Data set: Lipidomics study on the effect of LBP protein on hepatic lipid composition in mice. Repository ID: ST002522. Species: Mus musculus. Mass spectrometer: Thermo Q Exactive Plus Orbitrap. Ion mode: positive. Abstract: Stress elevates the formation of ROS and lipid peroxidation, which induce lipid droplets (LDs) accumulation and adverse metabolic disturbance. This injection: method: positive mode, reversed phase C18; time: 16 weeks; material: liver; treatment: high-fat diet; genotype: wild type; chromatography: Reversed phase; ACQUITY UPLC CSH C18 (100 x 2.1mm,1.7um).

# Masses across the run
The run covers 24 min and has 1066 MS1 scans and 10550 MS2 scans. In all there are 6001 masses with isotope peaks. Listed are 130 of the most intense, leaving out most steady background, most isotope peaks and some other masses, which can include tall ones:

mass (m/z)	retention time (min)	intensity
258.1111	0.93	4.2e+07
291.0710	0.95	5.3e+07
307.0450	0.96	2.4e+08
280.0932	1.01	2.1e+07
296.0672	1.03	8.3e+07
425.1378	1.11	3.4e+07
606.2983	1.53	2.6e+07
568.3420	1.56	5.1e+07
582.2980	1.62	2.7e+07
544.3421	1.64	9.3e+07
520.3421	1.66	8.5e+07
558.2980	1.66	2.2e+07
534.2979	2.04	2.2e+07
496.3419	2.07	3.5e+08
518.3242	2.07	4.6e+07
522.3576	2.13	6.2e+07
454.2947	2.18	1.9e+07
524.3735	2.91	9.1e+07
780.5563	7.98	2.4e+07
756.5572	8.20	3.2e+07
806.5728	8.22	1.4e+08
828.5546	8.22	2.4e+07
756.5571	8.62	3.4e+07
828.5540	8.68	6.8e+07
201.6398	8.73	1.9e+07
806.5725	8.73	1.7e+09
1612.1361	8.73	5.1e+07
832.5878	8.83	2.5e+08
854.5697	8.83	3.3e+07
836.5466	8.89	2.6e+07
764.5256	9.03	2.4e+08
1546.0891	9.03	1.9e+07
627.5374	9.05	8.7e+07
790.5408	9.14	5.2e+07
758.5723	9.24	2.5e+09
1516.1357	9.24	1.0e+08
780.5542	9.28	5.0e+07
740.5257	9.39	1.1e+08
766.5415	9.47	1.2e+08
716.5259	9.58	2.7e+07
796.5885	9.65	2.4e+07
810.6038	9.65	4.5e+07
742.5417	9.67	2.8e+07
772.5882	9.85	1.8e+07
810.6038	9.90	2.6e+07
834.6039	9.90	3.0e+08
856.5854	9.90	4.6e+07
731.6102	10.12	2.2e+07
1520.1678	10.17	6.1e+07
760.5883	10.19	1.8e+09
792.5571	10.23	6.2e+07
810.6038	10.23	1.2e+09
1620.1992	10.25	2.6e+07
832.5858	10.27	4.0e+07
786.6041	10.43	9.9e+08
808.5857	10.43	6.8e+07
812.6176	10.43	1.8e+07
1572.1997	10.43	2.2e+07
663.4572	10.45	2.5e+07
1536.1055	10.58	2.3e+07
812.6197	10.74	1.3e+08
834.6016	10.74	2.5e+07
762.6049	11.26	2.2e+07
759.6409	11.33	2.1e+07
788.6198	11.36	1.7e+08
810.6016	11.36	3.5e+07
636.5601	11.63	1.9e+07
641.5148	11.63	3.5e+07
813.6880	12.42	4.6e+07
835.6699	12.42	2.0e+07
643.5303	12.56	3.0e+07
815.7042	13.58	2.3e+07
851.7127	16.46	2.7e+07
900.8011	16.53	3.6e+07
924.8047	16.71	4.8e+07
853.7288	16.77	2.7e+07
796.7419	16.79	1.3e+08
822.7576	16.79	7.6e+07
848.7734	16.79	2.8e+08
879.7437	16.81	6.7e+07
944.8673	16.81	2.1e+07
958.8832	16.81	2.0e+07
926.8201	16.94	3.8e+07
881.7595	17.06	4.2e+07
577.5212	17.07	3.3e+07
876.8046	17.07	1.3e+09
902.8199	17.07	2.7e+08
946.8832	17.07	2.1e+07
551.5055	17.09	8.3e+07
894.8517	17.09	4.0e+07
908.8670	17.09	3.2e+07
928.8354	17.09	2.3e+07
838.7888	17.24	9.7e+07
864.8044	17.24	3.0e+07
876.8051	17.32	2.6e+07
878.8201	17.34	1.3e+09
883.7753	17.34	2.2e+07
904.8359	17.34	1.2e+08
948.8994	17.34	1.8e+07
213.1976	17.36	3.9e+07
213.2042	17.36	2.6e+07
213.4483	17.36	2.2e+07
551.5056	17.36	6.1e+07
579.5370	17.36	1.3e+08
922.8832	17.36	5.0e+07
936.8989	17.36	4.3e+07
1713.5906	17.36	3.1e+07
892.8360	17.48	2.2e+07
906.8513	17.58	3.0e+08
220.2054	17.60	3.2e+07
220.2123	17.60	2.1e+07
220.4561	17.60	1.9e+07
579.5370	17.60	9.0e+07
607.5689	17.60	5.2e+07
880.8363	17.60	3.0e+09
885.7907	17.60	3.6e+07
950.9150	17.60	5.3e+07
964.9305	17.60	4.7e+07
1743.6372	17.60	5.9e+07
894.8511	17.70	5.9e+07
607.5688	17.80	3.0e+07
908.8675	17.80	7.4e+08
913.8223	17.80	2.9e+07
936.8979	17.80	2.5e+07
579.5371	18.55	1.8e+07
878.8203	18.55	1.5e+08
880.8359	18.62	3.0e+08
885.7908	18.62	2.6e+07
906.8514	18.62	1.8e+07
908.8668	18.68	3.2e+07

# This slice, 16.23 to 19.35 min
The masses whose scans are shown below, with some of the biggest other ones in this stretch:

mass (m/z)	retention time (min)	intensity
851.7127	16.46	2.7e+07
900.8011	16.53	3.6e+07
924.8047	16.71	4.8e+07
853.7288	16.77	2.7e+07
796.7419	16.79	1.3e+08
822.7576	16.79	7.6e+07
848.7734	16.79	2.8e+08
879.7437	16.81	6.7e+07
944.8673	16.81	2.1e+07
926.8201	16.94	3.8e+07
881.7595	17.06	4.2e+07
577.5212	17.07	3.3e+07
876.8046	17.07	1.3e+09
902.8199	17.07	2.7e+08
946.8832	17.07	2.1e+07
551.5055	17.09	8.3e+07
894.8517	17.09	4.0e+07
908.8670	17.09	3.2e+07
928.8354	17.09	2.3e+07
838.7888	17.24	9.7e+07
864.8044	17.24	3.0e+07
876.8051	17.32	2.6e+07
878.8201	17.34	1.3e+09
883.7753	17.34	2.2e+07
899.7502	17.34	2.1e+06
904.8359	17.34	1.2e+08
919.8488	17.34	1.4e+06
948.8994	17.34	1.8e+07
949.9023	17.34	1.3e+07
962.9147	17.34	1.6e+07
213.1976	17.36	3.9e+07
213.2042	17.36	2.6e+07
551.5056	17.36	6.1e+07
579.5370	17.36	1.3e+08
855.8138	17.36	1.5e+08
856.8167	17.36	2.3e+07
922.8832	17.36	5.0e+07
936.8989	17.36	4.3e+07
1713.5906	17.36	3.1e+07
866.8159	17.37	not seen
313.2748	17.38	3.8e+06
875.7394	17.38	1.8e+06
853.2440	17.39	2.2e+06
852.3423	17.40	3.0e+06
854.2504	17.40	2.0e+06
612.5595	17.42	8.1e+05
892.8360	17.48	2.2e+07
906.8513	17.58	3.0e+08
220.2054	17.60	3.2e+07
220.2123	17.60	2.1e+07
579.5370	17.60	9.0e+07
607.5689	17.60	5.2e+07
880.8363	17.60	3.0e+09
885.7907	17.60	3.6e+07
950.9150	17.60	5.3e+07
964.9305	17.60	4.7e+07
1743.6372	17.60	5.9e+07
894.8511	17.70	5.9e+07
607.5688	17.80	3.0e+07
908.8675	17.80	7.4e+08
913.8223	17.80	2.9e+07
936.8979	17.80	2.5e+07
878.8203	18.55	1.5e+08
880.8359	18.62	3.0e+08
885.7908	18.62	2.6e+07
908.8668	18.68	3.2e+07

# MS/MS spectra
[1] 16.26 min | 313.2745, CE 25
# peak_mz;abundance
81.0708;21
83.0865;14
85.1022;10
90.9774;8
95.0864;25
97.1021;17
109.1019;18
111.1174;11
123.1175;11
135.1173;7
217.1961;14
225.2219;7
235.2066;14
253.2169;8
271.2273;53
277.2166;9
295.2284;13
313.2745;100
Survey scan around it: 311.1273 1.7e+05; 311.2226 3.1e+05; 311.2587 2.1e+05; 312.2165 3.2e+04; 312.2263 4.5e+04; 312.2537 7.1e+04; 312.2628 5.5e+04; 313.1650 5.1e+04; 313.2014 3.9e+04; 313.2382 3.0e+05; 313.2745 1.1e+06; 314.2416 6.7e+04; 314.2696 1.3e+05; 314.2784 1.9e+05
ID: Ion formula C19H37O3+; adduct and structure open. May be an in-source fragment. Confidence 0.99.
Peak formulas, by exact mass: m/z 81.0708 C6H9+; m/z 83.0865 C6H11+; m/z 85.1022 C6H13+; m/z 95.0864 C7H11+; m/z 97.1021 C7H13+; m/z 109.1019 C8H13+; m/z 111.1174 C8H15+; m/z 123.1175 C9H15+; m/z 135.1173 C10H15+; m/z 217.1961 C16H25+; m/z 235.2066 C16H27O+; m/z 313.2745 precursor

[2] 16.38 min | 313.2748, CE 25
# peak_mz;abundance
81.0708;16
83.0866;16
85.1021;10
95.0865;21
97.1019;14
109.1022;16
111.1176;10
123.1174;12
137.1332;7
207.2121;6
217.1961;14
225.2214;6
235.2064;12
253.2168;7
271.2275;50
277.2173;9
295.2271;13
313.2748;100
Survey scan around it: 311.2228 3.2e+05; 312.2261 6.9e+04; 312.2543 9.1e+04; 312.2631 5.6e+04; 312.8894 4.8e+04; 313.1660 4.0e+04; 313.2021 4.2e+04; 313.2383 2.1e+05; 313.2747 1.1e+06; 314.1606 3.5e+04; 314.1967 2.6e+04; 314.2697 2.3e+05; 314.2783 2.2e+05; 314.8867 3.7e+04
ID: Ion formula C19H37O3+; adduct and structure open. May be an in-source fragment. Confidence 0.99.
Peak formulas, by exact mass: m/z 81.0708 C6H9+; m/z 83.0866 C6H11+; m/z 85.1021 C6H13+; m/z 95.0865 C7H11+; m/z 97.1019 C7H13+; m/z 109.1022 C8H13+; m/z 111.1176 C8H15+; m/z 123.1174 C9H15+; m/z 137.1332 C10H17+; m/z 207.2121 C15H27+; m/z 217.1961 C16H25+; m/z 313.2748 precursor

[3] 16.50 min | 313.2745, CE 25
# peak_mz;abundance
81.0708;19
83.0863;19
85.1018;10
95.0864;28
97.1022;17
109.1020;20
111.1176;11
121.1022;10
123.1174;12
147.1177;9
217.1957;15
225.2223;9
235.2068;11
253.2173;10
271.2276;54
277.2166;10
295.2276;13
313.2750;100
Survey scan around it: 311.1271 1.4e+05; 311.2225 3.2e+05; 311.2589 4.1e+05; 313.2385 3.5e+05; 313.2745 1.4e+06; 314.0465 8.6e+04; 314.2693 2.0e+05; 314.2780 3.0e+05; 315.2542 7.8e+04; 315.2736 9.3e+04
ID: Ion formula C19H37O3+; adduct and structure open. Confidence 0.99.
Peak formulas, by exact mass: m/z 81.0708 C6H9+; m/z 83.0863 C6H11+; m/z 85.1018 C6H13+; m/z 95.0864 C7H11+; m/z 97.1022 C7H13+; m/z 109.1020 C8H13+; m/z 111.1176 C8H15+; m/z 121.1022 C9H13+; m/z 123.1174 C9H15+; m/z 147.1177 C11H15+; m/z 225.2223 C15H29O+ (C4H8O2 lost); m/z 235.2068 C16H27O+; m/z 253.2173 C16H29O2+ (C3H8O lost); m/z 313.2750 precursor

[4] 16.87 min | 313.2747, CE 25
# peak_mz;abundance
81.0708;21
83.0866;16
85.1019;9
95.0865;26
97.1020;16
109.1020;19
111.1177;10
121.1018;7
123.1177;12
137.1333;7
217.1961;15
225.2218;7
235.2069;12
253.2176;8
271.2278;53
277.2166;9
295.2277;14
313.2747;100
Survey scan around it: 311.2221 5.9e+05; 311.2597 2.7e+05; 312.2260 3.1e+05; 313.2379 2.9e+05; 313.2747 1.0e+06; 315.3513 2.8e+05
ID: Ion formula C19H37O3+; adduct and structure open. Confidence 0.99.
Peak formulas, by exact mass: m/z 81.0708 C6H9+; m/z 83.0866 C6H11+; m/z 85.1019 C6H13+; m/z 95.0865 C7H11+; m/z 97.1020 C7H13+; m/z 109.1020 C8H13+; m/z 111.1177 C8H15+; m/z 121.1018 C9H13+; m/z 123.1177 C9H15+; m/z 137.1333 C10H17+; m/z 217.1961 C16H25+; m/z 235.2069 C16H27O+; m/z 253.2176 C16H29O2+ (C3H8O lost); m/z 313.2747 precursor

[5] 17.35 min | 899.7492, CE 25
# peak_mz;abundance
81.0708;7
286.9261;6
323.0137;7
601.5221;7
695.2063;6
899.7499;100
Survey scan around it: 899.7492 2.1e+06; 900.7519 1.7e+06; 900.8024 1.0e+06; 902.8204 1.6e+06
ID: Ion formula C55H104KO6+; adduct and structure open. Another ion of the same compound would help confirm this.

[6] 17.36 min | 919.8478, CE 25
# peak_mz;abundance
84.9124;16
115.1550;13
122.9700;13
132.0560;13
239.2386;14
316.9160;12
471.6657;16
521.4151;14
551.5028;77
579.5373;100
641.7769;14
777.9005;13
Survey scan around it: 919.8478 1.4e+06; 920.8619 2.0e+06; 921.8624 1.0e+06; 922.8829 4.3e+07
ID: Tentative composition C57H111N2O6+. Another ion of the same compound would help confirm this.

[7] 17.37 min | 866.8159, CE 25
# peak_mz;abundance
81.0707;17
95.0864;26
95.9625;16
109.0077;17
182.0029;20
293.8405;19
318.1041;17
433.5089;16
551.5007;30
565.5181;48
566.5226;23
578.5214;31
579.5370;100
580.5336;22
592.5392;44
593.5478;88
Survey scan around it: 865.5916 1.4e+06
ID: Tentative composition C54H106NO6+. What was isolated is the M+2 isotope of that ion.

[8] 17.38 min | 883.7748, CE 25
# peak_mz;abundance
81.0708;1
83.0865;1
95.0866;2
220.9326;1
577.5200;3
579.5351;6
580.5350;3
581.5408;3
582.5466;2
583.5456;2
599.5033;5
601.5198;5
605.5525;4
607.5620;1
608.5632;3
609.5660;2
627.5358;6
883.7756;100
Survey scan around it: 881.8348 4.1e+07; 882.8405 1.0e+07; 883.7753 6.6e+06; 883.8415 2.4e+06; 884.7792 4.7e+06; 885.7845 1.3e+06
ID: Appears at about the same time as scan 5, and the two masses fit one molecule, C55H104O6, as [M+K]+ there and [M+Na]+ here. The ion is then C55H104NaO6+.
Peak formulas, by exact mass: m/z 81.0708 C6H9+; m/z 83.0865 C6H11+; m/z 95.0866 C7H11+; m/z 577.5200 C35H70NaO4+; m/z 579.5351 C35H72NaO4+; m/z 583.5456 C38H72NaO2+; m/z 601.5198 C37H70NaO4+; m/z 605.5525 C37H74NaO4+; m/z 627.5358 C39H72NaO4+; m/z 883.7756 precursor

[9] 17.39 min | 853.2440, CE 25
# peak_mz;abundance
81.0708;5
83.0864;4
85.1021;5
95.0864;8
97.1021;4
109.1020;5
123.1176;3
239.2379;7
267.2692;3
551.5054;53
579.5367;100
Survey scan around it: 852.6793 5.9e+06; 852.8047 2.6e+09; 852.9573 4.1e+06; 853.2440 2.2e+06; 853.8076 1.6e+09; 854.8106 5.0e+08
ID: By mass alone: 109.1020 C8H13+, 95.0864 C7H11+. The spectrum may be mixed.

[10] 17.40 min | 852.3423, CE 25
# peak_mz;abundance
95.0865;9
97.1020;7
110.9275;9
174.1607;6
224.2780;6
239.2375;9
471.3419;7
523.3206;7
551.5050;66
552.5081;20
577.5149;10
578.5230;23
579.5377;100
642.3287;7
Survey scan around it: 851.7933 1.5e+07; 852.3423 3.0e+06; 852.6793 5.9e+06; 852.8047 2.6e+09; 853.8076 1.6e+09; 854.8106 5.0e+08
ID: By mass alone: 97.1020 C7H13+, 95.0865 C7H11+. The spectrum may be mixed.

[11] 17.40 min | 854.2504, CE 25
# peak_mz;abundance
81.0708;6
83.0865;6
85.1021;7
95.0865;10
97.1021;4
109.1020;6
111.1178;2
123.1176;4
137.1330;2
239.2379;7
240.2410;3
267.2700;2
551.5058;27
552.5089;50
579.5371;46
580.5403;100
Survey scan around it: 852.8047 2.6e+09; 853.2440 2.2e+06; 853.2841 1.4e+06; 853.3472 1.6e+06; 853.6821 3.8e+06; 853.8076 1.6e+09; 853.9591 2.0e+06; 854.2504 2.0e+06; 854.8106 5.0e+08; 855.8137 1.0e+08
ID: By mass alone: 109.1020 C8H13+, 95.0865 C7H11+, 85.1021 C6H13+, 83.0865 C6H11+, 81.0708 C6H9+. The spectrum may be mixed.

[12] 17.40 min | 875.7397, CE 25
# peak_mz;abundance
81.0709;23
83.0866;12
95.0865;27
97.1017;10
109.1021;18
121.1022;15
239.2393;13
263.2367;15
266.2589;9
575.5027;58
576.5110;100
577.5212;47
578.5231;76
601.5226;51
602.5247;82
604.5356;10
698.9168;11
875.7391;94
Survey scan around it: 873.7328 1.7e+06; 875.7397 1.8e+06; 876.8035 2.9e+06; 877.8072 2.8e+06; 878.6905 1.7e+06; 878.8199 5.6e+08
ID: By mass alone: 121.1022 C9H13+, 109.1021 C8H13+, 97.1017 C7H13+, 95.0865 C7H11+, 83.0866 C6H11+, 81.0709 C6H9+.

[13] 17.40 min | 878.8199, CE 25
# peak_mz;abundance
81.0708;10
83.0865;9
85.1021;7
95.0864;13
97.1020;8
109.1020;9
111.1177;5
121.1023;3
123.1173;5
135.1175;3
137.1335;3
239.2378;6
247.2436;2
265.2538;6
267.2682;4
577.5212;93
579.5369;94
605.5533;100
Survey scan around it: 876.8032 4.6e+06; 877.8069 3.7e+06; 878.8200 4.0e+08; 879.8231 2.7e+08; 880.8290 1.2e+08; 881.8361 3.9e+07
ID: Comes out with scan 8, and the two masses fit one molecule, C55H104O6, as [M+Na]+ there and [M+NH4]+ here. [M+NH4]+ of TG 52:1, C55H104O6 (rule-based lipid annotation). Sum composition; the individual chains are not resolved.
Peak formulas, by exact mass: m/z 81.0708 C6H9+; m/z 83.0865 C6H11+; m/z 85.1021 C6H13+; m/z 95.0864 C7H11+; m/z 97.1020 C7H13+; m/z 109.1020 C8H13+; m/z 111.1177 C8H15+; m/z 123.1173 C9H15+; m/z 265.2538 C18H33O+; m/z 605.5533 C39H73O4+

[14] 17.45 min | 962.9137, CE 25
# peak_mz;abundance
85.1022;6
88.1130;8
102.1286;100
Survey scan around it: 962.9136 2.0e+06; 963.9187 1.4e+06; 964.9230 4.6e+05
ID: Tentative composition C61H120NO6+. Confidence 0.85.
Peak formulas, by exact mass: m/z 85.1022 C6H13+

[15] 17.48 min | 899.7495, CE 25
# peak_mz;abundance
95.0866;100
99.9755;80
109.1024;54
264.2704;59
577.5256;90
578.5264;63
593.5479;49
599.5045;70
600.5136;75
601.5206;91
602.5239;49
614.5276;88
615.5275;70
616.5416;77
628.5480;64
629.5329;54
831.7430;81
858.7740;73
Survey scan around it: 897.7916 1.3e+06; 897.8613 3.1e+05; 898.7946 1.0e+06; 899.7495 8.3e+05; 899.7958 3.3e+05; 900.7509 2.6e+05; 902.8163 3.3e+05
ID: Appears at about the same time as scan 13, and together they fit one molecule, C55H104O6, as [M+NH4]+ there and [M+K]+ here. So this ion is probably C55H104KO6+.

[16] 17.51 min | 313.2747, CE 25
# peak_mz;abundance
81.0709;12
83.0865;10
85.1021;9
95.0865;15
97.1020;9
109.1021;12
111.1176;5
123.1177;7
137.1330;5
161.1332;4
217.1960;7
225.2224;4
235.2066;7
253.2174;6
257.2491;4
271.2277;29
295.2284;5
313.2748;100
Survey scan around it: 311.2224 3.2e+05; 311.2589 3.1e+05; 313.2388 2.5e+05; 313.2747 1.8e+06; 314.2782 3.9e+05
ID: Ion formula C19H37O3+; adduct and structure open. Confidence 0.99.
Peak formulas, by exact mass: m/z 81.0709 C6H9+; m/z 83.0865 C6H11+; m/z 85.1021 C6H13+; m/z 95.0865 C7H11+; m/z 97.1020 C7H13+; m/z 109.1021 C8H13+; m/z 111.1176 C8H15+; m/z 123.1177 C9H15+; m/z 137.1330 C10H17+; m/z 161.1332 C12H17+; m/z 217.1960 C16H25+; m/z 225.2224 C15H29O+ (C4H8O2 lost); m/z 235.2066 C16H27O+; m/z 253.2174 C16H29O2+ (C3H8O lost); m/z 257.2491 C16H33O2+ (C3H4O lost); m/z 313.2748 precursor

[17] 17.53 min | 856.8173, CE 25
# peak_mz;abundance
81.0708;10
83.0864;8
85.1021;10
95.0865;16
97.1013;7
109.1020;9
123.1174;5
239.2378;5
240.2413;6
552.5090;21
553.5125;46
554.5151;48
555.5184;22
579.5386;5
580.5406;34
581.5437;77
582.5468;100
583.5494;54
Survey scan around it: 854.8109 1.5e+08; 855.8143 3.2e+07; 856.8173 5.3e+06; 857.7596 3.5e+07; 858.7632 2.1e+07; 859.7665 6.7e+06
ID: By mass alone: 123.1174 C9H15+, 109.1020 C8H13+, 97.1013 C7H13+, 95.0865 C7H11+, 85.1021 C6H13+, 83.0864 C6H11+, 81.0708 C6H9+.

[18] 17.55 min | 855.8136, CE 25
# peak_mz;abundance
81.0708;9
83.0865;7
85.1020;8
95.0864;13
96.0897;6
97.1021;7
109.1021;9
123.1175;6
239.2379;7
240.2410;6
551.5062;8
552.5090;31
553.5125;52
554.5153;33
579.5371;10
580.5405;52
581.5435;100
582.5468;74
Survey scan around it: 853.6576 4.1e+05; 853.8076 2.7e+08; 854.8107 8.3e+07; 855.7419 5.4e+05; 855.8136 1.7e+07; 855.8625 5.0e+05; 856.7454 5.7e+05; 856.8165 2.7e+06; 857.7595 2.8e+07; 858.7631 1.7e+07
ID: Tentative composition C52H107N2O6+. Another ion of the same compound would help confirm this.

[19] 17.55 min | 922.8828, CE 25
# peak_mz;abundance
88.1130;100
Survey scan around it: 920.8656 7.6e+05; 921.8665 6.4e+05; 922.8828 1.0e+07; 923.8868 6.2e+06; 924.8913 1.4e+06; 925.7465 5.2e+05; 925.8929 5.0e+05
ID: Ion formula C58H116NO6+; adduct and structure open. Confidence 0.97. Class: Glycerolipids. A better scan would help confirm this.

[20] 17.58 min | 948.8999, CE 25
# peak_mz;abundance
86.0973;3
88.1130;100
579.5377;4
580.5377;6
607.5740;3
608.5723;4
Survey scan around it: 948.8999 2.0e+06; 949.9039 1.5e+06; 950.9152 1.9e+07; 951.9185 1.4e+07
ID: Ion formula C60H118NO6+; adduct and structure open. A better scan would help confirm this. Confidence 0.94.

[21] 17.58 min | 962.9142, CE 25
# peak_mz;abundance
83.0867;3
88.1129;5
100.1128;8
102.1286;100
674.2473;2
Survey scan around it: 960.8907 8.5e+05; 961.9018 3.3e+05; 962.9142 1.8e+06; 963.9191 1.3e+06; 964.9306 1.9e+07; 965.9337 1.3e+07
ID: Tentative composition C61H120NO6+. A better scan would help confirm this. Confidence 0.75.

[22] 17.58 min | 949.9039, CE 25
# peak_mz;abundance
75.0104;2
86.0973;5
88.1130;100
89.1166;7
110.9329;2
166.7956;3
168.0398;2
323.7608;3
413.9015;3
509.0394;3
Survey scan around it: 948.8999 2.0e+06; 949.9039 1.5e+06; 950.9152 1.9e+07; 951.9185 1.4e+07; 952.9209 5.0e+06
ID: Ion formula C60H118NO6+; adduct and structure open. What was isolated is the M+1 isotope of that ion. Confidence 0.94.

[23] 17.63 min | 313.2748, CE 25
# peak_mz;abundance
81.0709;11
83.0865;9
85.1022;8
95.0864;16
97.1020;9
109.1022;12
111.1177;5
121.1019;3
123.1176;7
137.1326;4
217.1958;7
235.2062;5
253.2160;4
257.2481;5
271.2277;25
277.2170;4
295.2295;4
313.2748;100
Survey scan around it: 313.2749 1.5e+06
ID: Ion formula C19H37O3+; adduct and structure open. May be an in-source fragment. Confidence 0.99.
Peak formulas, by exact mass: m/z 81.0709 C6H9+; m/z 83.0865 C6H11+; m/z 85.1022 C6H13+; m/z 95.0864 C7H11+; m/z 97.1020 C7H13+; m/z 109.1022 C8H13+; m/z 111.1177 C8H15+; m/z 121.1019 C9H13+; m/z 123.1176 C9H15+; m/z 137.1326 C10H17+; m/z 313.2748 precursor

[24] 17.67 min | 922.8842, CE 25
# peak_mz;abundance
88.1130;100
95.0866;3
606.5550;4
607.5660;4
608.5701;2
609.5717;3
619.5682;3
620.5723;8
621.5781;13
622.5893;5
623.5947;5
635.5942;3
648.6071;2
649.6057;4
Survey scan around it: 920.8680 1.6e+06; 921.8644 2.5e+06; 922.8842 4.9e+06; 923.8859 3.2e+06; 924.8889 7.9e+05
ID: Tentative composition C58H116NO6+. Confidence 0.51.

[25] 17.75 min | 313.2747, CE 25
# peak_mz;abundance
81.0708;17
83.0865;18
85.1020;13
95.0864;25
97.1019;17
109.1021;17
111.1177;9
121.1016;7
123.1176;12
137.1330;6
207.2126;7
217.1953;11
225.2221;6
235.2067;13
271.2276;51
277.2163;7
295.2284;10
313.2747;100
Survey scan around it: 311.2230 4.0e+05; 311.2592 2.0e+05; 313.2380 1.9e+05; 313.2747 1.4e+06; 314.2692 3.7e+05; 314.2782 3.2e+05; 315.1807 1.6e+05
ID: Ion formula C19H37O3+; adduct and structure open. May be an in-source fragment. Confidence 0.99.
Peak formulas, by exact mass: m/z 81.0708 C6H9+; m/z 83.0865 C6H11+; m/z 85.1020 C6H13+; m/z 95.0864 C7H11+; m/z 97.1019 C7H13+; m/z 109.1021 C8H13+; m/z 111.1177 C8H15+; m/z 121.1016 C9H13+; m/z 123.1176 C9H15+; m/z 137.1330 C10H17+; m/z 207.2126 C15H27+; m/z 225.2221 C15H29O+ (C4H8O2 lost); m/z 235.2067 C16H27O+; m/z 313.2747 precursor

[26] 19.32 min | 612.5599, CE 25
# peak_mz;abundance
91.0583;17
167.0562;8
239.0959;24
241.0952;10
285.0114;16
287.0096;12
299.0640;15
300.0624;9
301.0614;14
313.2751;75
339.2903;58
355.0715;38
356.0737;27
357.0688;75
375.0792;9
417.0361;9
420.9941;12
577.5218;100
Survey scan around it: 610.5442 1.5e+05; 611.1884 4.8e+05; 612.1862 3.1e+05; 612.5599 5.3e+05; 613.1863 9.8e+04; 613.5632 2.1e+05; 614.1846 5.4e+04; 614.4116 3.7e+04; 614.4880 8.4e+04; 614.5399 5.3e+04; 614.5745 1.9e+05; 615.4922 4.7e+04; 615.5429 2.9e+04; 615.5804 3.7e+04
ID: Ion formula C37H74NO5+; adduct and structure open.

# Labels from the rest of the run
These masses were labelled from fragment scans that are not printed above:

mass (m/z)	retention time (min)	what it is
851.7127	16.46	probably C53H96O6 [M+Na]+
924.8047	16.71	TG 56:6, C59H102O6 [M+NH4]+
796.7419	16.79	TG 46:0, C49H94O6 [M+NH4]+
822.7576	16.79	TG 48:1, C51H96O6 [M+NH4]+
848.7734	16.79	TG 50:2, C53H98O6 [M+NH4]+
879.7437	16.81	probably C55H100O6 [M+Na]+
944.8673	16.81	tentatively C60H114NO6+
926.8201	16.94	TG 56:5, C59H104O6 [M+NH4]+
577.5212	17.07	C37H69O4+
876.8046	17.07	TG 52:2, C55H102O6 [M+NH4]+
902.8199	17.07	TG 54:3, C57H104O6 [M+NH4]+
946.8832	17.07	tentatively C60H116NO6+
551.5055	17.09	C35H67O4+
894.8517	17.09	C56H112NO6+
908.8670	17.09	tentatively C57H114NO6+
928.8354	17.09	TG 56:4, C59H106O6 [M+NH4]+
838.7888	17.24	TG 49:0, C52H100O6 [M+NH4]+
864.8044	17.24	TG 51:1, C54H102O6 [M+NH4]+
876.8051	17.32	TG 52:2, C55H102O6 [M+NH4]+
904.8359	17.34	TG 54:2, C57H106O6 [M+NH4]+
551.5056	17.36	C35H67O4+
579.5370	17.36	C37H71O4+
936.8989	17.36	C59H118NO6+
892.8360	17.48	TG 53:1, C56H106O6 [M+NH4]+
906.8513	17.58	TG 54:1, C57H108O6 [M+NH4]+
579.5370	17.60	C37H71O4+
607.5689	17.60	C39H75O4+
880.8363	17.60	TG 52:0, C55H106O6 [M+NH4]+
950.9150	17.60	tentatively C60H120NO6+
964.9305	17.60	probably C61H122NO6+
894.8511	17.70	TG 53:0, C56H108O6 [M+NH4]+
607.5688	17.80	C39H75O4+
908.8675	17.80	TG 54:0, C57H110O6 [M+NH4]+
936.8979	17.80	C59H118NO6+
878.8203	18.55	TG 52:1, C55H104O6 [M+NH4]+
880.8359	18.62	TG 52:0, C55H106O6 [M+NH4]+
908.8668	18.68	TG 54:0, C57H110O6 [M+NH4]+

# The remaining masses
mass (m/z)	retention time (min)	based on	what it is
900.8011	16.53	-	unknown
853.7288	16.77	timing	probably [M+Na]+ of the molecule that gives 848.7734 (TG 50:2)
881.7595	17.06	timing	probably [M+Na]+ of the molecule that gives 876.8046 (TG 52:2)
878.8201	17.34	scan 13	TG 52:1, C55H104O6 [M+NH4]+
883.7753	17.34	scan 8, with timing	probably [M+Na]+ of the molecule that gives 878.8201 (TG 52:1)
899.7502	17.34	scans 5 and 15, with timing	probably [M+K]+ of the molecule that gives 878.8201 (TG 52:1)
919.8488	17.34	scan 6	tentatively C57H111N2O6+
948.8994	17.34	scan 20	probably C60H118NO6+
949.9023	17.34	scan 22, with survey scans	probably an isotope peak of 948.8994
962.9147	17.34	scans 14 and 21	tentatively C61H120NO6+
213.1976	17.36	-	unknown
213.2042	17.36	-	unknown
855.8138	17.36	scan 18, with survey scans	probably an isotope peak of 852.8049, and not the ion that its scan alone suggests
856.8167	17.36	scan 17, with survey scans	probably an isotope peak of 852.8049
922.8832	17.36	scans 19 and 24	probably C58H116NO6+
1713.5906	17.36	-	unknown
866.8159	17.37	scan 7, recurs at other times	perhaps an isotope peak of C54H106NO6+ (not in the survey scan, so doubtful) (perhaps background, or a peak's tail)
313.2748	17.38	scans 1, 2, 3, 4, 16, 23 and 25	C19H37O3+
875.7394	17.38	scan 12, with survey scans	probably an isotope peak of 874.7374
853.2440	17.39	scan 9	unknown
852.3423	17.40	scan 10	unknown
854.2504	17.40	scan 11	unknown
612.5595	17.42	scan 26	probably C37H74NO5+
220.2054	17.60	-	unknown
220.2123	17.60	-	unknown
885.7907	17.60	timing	probably [M+Na]+ of the molecule that gives 880.8363 (TG 52:0)
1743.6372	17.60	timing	probably [2M+NH4]+ of the molecule that gives 880.8363 (TG 52:0)
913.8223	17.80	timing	probably [M+Na]+ of the molecule that gives 908.8675 (TG 54:0)
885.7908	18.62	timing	probably [M+Na]+ of the molecule that gives 880.8359 (TG 52:0)

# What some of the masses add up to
- At 16.79 min, 2 masses probably come from one molecule, TG 50:2 (C53H98O6): 848.7734 [M+NH4]+ and 853.7288 [M+Na]+.
- At 17.07 min, 2 masses probably come from one molecule, TG 52:2 (C55H102O6): 876.8046 [M+NH4]+ and 881.7595 [M+Na]+.
- At 17.34 min, 3 masses probably come from one molecule, TG 52:1 (C55H104O6): 878.8201 [M+NH4]+, 883.7753 [M+Na]+ and 899.7502 [M+K]+.
- At 17.60 min, 3 masses probably come from one molecule, TG 52:0 (C55H106O6): 880.8363 [M+NH4]+, 885.7907 [M+Na]+ and 1743.6372 [2M+NH4]+.
- At 17.80 min, 2 masses probably come from one molecule, TG 54:0 (C57H110O6): 908.8675 [M+NH4]+ and 913.8223 [M+Na]+.
- At 18.62 min, 2 masses probably come from one molecule, TG 52:0 (C55H106O6): 880.8359 [M+NH4]+ and 885.7908 [M+Na]+.